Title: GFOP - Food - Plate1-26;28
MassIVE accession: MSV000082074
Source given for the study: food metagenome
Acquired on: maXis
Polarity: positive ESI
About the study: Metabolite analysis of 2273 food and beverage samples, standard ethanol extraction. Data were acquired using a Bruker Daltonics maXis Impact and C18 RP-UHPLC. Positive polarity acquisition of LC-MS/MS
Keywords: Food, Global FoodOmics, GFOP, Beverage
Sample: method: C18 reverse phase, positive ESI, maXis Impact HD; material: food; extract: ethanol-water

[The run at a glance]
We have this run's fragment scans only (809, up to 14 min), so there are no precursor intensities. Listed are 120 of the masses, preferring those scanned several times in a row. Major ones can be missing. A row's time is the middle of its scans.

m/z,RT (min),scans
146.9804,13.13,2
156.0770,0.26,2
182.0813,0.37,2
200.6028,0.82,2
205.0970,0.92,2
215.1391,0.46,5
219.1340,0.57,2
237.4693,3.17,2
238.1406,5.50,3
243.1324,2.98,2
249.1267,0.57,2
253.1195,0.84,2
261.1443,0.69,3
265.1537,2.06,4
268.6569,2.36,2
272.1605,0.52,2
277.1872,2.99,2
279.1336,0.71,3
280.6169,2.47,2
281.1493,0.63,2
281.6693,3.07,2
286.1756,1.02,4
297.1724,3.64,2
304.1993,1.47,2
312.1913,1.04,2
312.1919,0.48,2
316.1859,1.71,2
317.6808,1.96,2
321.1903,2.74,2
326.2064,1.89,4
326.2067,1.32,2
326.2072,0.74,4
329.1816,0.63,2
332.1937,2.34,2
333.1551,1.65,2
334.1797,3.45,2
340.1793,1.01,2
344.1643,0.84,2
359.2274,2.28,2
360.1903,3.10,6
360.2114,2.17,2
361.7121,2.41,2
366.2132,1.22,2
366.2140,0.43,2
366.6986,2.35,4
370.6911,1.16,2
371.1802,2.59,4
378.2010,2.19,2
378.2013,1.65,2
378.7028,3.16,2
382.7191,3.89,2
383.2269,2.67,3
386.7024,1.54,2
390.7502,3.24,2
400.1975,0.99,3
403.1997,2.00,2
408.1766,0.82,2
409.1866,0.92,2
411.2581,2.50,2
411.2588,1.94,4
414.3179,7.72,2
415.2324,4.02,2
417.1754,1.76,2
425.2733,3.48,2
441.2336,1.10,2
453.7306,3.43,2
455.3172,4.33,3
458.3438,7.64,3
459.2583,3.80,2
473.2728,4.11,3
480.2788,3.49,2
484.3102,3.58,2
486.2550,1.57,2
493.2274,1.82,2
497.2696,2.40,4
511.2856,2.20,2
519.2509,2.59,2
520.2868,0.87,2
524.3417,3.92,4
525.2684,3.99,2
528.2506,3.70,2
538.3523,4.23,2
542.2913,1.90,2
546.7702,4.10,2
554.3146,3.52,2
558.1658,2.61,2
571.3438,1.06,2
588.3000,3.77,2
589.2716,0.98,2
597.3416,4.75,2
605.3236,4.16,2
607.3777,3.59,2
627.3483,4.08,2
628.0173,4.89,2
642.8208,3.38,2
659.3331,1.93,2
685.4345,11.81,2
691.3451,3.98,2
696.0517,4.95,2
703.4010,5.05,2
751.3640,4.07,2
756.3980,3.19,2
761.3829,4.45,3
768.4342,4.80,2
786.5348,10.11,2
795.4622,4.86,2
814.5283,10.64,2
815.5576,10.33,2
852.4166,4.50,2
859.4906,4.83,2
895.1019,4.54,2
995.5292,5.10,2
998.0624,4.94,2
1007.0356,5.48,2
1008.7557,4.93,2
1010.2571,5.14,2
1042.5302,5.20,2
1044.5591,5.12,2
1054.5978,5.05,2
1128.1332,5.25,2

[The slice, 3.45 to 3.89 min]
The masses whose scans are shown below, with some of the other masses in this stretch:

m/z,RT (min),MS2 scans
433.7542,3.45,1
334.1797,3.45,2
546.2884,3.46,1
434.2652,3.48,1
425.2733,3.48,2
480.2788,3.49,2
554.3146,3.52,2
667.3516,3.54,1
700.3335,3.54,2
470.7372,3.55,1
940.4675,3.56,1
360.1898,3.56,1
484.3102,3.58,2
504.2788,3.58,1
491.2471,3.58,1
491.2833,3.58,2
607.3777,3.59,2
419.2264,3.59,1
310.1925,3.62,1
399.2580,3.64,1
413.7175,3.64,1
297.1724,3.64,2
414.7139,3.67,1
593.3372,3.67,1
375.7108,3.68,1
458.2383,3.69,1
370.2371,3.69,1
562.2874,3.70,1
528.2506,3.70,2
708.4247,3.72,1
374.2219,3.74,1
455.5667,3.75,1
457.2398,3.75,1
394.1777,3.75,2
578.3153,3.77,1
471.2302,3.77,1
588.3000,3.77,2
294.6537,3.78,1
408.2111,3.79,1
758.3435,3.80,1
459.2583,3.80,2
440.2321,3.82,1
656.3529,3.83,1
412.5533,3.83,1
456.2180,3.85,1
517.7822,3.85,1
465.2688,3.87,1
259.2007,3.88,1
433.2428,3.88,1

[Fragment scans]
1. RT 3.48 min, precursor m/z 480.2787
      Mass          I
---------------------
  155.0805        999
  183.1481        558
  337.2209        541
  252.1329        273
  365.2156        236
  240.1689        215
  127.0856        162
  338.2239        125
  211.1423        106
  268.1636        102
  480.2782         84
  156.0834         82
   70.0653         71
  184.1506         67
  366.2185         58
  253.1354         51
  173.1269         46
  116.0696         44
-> Tentatively CCC(C)C(NC(=O)C1CCCN1C(=O)CNC(=O)C1CCCN1)C(=O)N1CCCC1C(=O)O or a related isomer (C23H37N5O6, [M+H]+). Estimated probability 0.57. Class: Polypeptides.
Fragment ions: 70.0653: C4H8N+ | 116.0696: C5H10NO2+ | 127.0856: C6H11N2O+ | 155.0805: C7H11N2O2+ | 183.1481: C10H19N2O+ | 240.1689: C12H22N3O2+ | 252.1329: C12H18N3O3+ | 268.1636: C13H22N3O3+ | 337.2209: C17H29N4O3+ | 365.2156: C18H29N4O4+ | 480.2782: C23H38N5O6+ precursor

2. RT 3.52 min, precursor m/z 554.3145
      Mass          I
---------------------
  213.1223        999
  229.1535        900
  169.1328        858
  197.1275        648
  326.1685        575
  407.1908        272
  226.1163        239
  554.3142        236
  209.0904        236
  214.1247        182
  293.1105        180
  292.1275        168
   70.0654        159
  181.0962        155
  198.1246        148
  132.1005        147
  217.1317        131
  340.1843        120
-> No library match. No confident formula. Low-mass fragments fit 70.0654 C4H8N+.

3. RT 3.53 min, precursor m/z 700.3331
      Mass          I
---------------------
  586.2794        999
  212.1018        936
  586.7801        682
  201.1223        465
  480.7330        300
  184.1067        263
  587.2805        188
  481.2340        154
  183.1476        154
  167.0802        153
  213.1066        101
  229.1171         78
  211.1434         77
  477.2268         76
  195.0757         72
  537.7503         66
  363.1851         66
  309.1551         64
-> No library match. No confident formula.

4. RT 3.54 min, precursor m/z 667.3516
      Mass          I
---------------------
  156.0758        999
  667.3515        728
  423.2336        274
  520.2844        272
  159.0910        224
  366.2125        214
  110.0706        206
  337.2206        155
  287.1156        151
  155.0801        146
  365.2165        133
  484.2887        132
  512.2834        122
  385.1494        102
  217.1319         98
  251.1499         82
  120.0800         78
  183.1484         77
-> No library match. Candidate ion formulas, none certain: C32H51N4O11+ 0.09. Low-mass fragments fit 159.0910 C10H11N2+.

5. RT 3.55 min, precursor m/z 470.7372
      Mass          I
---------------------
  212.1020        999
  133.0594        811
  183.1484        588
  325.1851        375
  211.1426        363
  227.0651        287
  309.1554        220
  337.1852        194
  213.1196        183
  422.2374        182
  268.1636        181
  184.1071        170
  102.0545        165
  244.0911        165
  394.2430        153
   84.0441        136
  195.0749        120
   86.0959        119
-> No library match. No confident formula. Low-mass fragments fit 102.0545 C4H8NO2+, 86.0959 C5H12N+, 84.0441 C4H6NO+.

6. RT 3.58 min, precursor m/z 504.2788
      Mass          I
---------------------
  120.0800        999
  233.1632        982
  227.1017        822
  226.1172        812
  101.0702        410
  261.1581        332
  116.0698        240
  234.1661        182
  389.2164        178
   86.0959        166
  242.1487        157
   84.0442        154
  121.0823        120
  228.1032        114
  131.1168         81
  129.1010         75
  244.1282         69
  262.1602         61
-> Ion formula probably C25H38N5O6+. This scan alone may not settle the call. Estimated probability 0.69.
Fragment ions: 84.0442: C4H6NO+ | 86.0959: C5H12N+ | 101.0702: C4H9N2O+ | 116.0698: C5H10NO2+ | 129.1010: C6H13N2O+ | 131.1168: C6H15N2O+ | 226.1172: C10H16N3O3+ | 227.1017: C10H15N2O4+ | 233.1632: C14H21N2O+ | 242.1487: C11H20N3O3+ | 244.1282: C10H18N3O4+ | 261.1581: C15H21N2O2+ | 389.2164: C20H29N4O4+
Structure candidates for C25H37N5O6 [M+H]+, most likely first: CC(C)CC(NC(=O)C(N)Cc1ccccc1)C(=O)NC(CCC(N)=O)C(=O)N1CCCC1C(=O)O (in silico) (0.12) | none of these (0.88)

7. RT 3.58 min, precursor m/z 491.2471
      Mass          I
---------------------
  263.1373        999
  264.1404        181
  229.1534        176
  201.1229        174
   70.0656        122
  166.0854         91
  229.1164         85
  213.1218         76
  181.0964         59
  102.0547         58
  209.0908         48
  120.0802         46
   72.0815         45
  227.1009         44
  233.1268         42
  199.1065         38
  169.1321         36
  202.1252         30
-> Ion formula probably C24H35N4O7+. This scan alone may not settle the call. Estimated probability 0.69.
Fragment ions: 70.0656: C4H8N+ | 72.0815: C4H10N+ | 102.0547: C4H8NO2+ | 166.0854: C9H12NO2+ | 181.0964: C9H13N2O2+ | 201.1229: C9H17N2O3+ | 209.0908: C10H13N2O3+ | 213.1218: C10H17N2O3+ | 227.1009: C10H15N2O4+ | 229.1164: C10H17N2O4+ | 229.1534: C11H21N2O3+ | 233.1268: C13H17N2O2+ | 263.1373: C14H19N2O3+
Structure candidates for C24H34N4O7 [M+H]+, most likely first: CC(C)C(N)C(=O)NC(CCC(=O)O)C(=O)N1CCCC1C(=O)NC(Cc1ccccc1)C(=O)O (in silico) (0.13) | none of these (0.87)

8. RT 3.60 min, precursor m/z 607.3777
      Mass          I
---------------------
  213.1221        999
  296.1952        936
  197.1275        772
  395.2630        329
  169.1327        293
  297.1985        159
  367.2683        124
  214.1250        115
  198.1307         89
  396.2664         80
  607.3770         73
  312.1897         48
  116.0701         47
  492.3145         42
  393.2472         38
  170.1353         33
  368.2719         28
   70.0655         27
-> Tentatively CC(C)C(NC(=O)C1CCCN1)C(=O)NC(C(=O)NC(C(=O)N1CCCC1C(=O)N1CCCC1C(=O)O)C(C)C)C(C)C or a related isomer (C30H50N6O7, [M+H]+). Estimated probability 0.65.
Fragment ions: 116.0701: C5H10NO2+ | 169.1327: C9H17N2O+ | 197.1275: C10H17N2O2+ | 213.1221: C10H17N2O3+ | 296.1952: C15H26N3O3+ | 312.1897: C15H26N3O4+ | 492.3145: C25H42N5O5+ | 607.3770: C30H51N6O7+ precursor

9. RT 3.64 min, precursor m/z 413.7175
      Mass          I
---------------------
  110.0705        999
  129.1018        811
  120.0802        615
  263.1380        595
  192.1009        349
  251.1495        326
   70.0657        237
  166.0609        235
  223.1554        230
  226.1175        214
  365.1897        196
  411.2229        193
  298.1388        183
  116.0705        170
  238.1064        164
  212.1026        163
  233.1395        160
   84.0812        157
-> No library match. No confident formula. Low-mass fragments fit 116.0705 C5H10NO2+, 84.0812 C5H10N+, 70.0657 C4H8N+.

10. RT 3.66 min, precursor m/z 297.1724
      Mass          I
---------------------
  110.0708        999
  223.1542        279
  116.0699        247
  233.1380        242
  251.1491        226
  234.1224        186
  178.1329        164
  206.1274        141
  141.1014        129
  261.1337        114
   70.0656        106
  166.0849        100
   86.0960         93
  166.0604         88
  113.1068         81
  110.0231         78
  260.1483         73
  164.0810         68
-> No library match. No confident formula. Low-mass fragments fit 113.1068 C6H13N2+, 86.0960 C5H12N+, 70.0656 C4H8N+.

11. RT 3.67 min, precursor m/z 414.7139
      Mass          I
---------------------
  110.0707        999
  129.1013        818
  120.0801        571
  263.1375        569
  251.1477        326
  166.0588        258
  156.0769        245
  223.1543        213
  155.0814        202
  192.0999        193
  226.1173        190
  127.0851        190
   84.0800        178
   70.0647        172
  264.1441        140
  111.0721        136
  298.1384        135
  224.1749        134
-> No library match. No confident formula. Low-mass fragments fit 84.0800 C5H10N+, 70.0647 C4H8N+.

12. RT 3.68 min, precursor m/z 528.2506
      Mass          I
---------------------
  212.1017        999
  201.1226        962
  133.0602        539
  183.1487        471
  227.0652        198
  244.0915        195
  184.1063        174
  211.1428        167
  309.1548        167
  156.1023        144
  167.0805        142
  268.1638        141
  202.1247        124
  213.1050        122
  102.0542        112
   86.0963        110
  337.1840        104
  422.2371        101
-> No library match. No confident formula. Low-mass fragments fit 156.1023 C8H14NO2+, 102.0542 C4H8NO2+, 86.0963 C5H12N+.

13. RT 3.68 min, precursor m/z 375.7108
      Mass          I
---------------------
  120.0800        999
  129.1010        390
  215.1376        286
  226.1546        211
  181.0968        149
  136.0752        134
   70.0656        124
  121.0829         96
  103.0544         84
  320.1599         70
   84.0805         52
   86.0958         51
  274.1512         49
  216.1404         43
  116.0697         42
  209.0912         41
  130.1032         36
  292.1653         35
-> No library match. No confident formula. Low-mass fragments fit 103.0544 C8H7+, 86.0958 C5H12N+, 84.0805 C5H10N+, 70.0656 C4H8N+.

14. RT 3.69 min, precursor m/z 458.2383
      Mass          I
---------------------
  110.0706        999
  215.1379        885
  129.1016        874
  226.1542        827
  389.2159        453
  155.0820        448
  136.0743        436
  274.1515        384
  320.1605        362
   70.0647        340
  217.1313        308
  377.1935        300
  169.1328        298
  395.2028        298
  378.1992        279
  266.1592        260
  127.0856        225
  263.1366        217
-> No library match. No confident formula. Low-mass fragments fit 70.0647 C4H8N+.

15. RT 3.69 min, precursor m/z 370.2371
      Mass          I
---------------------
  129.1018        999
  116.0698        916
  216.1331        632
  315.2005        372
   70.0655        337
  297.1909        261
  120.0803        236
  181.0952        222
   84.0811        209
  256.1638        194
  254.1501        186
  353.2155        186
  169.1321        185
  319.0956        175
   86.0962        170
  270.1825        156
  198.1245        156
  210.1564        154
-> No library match. No confident formula. Low-mass fragments fit 116.0698 C5H10NO2+, 86.0962 C5H12N+, 84.0811 C5H10N+, 70.0655 C4H8N+.

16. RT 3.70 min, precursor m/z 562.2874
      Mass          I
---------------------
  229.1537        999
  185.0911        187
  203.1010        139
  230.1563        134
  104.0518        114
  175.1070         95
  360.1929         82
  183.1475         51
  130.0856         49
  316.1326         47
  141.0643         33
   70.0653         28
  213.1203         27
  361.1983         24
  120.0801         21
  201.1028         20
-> Ion C24H44N5O8S+, likely [M+H]+ of C24H43N5O8S; structure open. Estimated probability 0.90.
Fragment ions: 104.0518: C4H10NS+ | 130.0856: C6H12NO2+ | 175.1070: C7H15N2O3+ | 185.0911: C8H13N2O3+ | 203.1010: C8H15N2O4+ | 229.1537: C11H21N2O3+ | 316.1326: C13H22N3O4S+

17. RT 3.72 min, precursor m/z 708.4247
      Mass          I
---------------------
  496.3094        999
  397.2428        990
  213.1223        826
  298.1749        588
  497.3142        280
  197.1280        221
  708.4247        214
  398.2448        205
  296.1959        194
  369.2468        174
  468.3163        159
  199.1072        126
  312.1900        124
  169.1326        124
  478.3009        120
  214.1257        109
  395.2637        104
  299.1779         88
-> [M+H]+ of C34H57N7O9; probably CC(C)C(NC(=O)C(NC(=O)C1CCCN1C(=O)C(N)C(C)O)C(C)C)C(=O)NC(C(=O)N1CCCC1C(=O)N1CCCC1C(=O)O)C(C)C or a near isomer. Estimated probability 0.79. Class: Polypeptides.
Fragment ions: 169.1326: C9H17N2O+ | 197.1280: C10H17N2O2+ | 199.1072: C9H15N2O3+ | 213.1223: C10H17N2O3+ | 296.1959: C15H26N3O3+ | 708.4247: C34H58N7O9+ precursor

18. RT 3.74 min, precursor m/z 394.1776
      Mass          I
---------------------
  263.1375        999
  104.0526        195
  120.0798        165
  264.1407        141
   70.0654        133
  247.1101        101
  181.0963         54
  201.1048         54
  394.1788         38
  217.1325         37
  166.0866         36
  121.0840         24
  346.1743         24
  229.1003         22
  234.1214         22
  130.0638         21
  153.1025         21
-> [M+H]+ of C19H27N3O4S; probably Met-Pro-Phe, CSCCC(N)C(=O)N1CCCC1C(=O)NC(Cc1ccccc1)C(=O)O or a near isomer. Estimated probability 0.73. Class: Carboxylic acids and derivatives.
Fragment ions: 70.0654: C4H8N+ | 104.0526: C4H10NS+ | 181.0963: C9H13N2O2+ | 201.1048: C9H17N2OS+ | 263.1375: C14H19N2O3+ | 394.1788: C19H28N3O4S+ precursor

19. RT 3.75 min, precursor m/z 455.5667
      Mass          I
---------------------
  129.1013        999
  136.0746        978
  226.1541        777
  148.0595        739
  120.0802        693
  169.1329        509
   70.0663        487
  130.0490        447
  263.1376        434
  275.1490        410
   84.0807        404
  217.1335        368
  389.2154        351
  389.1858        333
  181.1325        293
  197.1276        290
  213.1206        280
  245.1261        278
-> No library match. No confident formula. Low-mass fragments fit 84.0807 C5H10N+.

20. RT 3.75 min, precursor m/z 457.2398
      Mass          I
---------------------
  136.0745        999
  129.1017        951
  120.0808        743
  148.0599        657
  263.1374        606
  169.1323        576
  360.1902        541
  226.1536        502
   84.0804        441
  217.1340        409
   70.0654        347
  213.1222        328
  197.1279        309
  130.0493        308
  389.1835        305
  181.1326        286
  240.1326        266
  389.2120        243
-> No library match. No confident formula. Low-mass fragments fit 130.0493 C5H8NO3+, 84.0804 C5H10N+, 70.0654 C4H8N+.

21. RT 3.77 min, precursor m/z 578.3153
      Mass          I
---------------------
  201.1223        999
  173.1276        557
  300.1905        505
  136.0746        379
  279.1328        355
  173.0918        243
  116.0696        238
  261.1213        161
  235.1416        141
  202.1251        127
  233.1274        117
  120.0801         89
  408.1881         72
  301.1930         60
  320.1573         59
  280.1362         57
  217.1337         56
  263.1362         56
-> Ion C28H44N5O8+, likely [M+H]+ of C28H43N5O8; structure open. Estimated probability 0.90. Class: Carboxylic acids and derivatives.
Fragment ions: 116.0696: C5H10NO2+ | 136.0746: C8H10NO+ | 173.0918: C7H13N2O3+ | 173.1276: C8H17N2O2+ | 201.1223: C9H17N2O3+ | 217.1337: C13H17N2O+ | 233.1274: C13H17N2O2+ | 279.1328: C14H19N2O4+ | 300.1905: C14H26N3O4+ | 408.1881: C18H26N5O6+
Structure candidates for C28H43N5O8 [M+H]+, most likely first: CC(C)CC(NC(=O)C(N)CO)C(=O)NC(C(=O)NC(Cc1ccc(O)cc1)C(=O)N1CCCC1C(=O)O)C(C)C (in silico) (0.10) | none of these (0.90)

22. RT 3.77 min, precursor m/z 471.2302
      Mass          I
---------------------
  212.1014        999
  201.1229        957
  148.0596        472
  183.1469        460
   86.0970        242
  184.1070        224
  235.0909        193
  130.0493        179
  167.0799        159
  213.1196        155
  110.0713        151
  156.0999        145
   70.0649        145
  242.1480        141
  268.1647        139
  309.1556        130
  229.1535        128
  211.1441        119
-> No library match. No confident formula. Low-mass fragments fit 130.0493 C5H8NO3+, 86.0970 C5H12N+, 70.0649 C4H8N+.

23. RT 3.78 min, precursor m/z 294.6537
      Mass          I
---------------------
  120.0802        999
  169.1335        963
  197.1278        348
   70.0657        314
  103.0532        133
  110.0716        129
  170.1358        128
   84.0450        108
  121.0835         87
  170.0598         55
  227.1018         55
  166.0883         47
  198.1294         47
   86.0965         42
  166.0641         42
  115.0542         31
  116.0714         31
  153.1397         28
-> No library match. No confident formula. Low-mass fragments fit 84.0450 C4H6NO+, 70.0657 C4H8N+.

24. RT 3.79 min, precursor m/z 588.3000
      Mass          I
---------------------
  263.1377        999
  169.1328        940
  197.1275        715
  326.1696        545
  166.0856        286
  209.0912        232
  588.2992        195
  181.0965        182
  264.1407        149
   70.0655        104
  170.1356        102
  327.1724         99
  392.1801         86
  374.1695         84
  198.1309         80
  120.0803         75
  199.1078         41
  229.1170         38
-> [M+H]+ of C29H41N5O8; probably CC(C)C(NC(=O)C1CCCN1)C(=O)NC(CCC(=O)O)C(=O)N1CCCC1C(=O)NC(Cc1ccccc1)C(=O)O or a near isomer. Estimated probability 0.80. Class: Polypeptides.
Fragment ions: 70.0655: C4H8N+ | 166.0856: C9H12NO2+ | 169.1328: C9H17N2O+ | 181.0965: C9H13N2O2+ | 197.1275: C10H17N2O2+ | 199.1078: C9H15N2O3+ | 209.0912: C10H13N2O3+ | 263.1377: C14H19N2O3+ | 326.1696: C15H24N3O5+ | 374.1695: C19H24N3O5+ | 392.1801: C19H26N3O6+ | 588.2992: C29H42N5O8+ precursor

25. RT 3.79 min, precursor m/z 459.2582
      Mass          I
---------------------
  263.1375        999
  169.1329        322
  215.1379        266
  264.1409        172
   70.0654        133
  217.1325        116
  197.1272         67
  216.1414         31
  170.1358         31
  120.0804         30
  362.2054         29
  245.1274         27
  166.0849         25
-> Ion C24H35N4O5+, likely [M+H]+ of C24H34N4O5; structure open. Estimated probability 0.84. Class: Polypeptides. This scan alone may not settle the call.
Fragment ions: 70.0654: C4H8N+ | 169.1329: C9H17N2O+ | 197.1272: C10H17N2O2+ | 215.1379: C10H19N2O3+ | 217.1325: C13H17N2O+ | 263.1375: C14H19N2O3+
Structure candidates for C24H34N4O5 [M+H]+, most likely first: CC(C)C(N)C(=O)N1CCCC1C(=O)N1CCCC1C(=O)NC(Cc1ccccc1)C(=O)O (in silico) (0.12) | none of these (0.88)

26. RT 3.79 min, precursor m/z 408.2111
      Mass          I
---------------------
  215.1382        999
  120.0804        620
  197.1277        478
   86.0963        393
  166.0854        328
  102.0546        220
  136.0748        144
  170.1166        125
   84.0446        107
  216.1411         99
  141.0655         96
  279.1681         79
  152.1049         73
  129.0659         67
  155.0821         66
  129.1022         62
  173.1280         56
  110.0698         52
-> Tentatively Glu-Ile-Phe, CCC(C)C(NC(=O)C(N)CCC(=O)O)C(=O)NC(Cc1ccccc1)C(=O)O or a related isomer (C20H29N3O6, [M+H]+). Estimated probability 0.53. Class: Polypeptides.
Fragment ions: 84.0446: C4H6NO+ | 86.0963: C5H12N+ | 102.0546: C4H8NO2+ | 110.0698: C5H8N3+ | 129.0659: C5H9N2O2+ | 129.1022: C6H13N2O+ | 136.0748: C8H10NO+ | 141.0655: C6H9N2O2+ | 155.0821: C7H11N2O2+ | 166.0854: C9H12NO2+ | 170.1166: C9H16NO2+ | 173.1280: C8H17N2O2+ | 197.1277: C10H17N2O2+ | 215.1382: C10H19N2O3+ | 279.1681: C15H23N2O3+

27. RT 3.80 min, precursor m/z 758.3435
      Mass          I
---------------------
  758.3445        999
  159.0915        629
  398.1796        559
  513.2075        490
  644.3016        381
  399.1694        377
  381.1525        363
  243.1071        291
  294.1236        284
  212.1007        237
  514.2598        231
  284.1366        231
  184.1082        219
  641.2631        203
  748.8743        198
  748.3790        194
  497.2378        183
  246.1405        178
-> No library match. Candidate ion formulas, none certain: C45H48N3O8+ 0.12.

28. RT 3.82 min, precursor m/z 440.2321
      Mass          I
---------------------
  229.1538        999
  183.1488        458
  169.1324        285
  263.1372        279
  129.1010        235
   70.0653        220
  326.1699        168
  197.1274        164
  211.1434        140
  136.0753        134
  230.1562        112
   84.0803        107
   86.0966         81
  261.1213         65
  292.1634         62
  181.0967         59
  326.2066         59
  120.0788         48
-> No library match. No confident formula. Low-mass fragments fit 86.0966 C5H12N+, 84.0803 C5H10N+, 70.0653 C4H8N+.

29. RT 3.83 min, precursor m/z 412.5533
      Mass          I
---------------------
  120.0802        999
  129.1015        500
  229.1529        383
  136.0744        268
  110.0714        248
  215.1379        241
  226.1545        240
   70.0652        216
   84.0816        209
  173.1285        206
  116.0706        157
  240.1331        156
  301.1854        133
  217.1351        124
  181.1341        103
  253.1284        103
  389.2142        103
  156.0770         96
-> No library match. No confident formula. Low-mass fragments fit 116.0706 C5H10NO2+, 84.0816 C5H10N+, 70.0652 C4H8N+.

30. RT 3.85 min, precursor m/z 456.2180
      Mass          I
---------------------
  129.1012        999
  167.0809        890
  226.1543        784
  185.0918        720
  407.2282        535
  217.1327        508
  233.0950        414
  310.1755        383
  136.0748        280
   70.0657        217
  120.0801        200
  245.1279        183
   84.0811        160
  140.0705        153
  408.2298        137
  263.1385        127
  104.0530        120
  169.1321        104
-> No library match. Candidate ion formulas, none certain: C17H34N3O11+ 0.19. Low-mass fragments fit 84.0811 C5H10N+, 70.0657 C4H8N+.

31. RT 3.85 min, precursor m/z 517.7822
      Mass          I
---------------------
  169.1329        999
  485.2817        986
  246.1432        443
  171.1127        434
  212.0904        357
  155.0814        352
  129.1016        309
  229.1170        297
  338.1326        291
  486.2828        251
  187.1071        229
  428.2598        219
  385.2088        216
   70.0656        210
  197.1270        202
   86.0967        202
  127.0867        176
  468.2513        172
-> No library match. No confident formula. Low-mass fragments fit 86.0967 C5H12N+, 70.0656 C4H8N+.

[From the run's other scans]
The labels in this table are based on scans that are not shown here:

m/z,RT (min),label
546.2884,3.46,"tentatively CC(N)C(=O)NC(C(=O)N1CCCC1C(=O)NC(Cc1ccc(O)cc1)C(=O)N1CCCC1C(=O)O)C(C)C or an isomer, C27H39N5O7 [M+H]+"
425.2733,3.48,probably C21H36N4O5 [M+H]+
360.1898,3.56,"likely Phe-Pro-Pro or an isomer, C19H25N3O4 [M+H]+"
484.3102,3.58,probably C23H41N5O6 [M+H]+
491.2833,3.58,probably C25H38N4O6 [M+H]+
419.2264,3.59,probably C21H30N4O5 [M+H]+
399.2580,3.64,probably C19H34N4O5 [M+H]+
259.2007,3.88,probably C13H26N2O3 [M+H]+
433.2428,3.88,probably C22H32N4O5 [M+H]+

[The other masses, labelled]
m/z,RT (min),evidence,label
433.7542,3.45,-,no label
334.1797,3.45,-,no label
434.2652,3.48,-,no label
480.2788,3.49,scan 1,"tentatively CCC(C)C(NC(=O)C1CCCN1C(=O)CNC(=O)C1CCCN1)C(=O)N1CCCC1C(=O)O or an isomer, C23H37N5O6 [M+H]+"
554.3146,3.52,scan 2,no label
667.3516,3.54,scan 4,no label
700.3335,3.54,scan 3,no label
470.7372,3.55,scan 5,no label
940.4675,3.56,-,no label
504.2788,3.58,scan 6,tentatively C25H38N5O6+
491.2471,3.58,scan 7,tentatively C24H35N4O7+
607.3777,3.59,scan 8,"tentatively CC(C)C(NC(=O)C1CCCN1)C(=O)NC(C(=O)NC(C(=O)N1CCCC1C(=O)N1CCCC1C(=O)O)C(C)C)C(C)C or an isomer, C30H50N6O7 [M+H]+"
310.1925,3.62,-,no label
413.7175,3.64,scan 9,no label
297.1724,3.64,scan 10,no label
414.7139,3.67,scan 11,no label
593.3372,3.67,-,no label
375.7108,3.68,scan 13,no label
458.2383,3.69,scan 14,no label
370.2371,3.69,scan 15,no label
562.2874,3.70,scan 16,probably C24H43N5O8S [M+H]+
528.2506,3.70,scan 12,no label
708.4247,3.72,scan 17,"likely CC(C)C(NC(=O)C(NC(=O)C1CCCN1C(=O)C(N)C(C)O)C(C)C)C(=O)NC(C(=O)N1CCCC1C(=O)N1CCCC1C(=O)O)C(C)C or an isomer, C34H57N7O9 [M+H]+"
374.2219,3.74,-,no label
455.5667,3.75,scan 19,no label
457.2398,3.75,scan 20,no label
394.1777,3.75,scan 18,"likely Met-Pro-Phe or an isomer, C19H27N3O4S [M+H]+"
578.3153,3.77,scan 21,probably C28H43N5O8 [M+H]+
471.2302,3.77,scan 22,no label
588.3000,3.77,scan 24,"likely CC(C)C(NC(=O)C1CCCN1)C(=O)NC(CCC(=O)O)C(=O)N1CCCC1C(=O)NC(Cc1ccccc1)C(=O)O or an isomer, C29H41N5O8 [M+H]+"
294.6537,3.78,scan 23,no label
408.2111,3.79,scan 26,"tentatively Glu-Ile-Phe or an isomer, C20H29N3O6 [M+H]+"
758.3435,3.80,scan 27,no label
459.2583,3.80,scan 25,probably C24H34N4O5 [M+H]+
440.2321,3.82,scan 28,no label
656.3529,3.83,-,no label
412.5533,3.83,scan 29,no label
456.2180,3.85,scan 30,no label
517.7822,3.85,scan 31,no label
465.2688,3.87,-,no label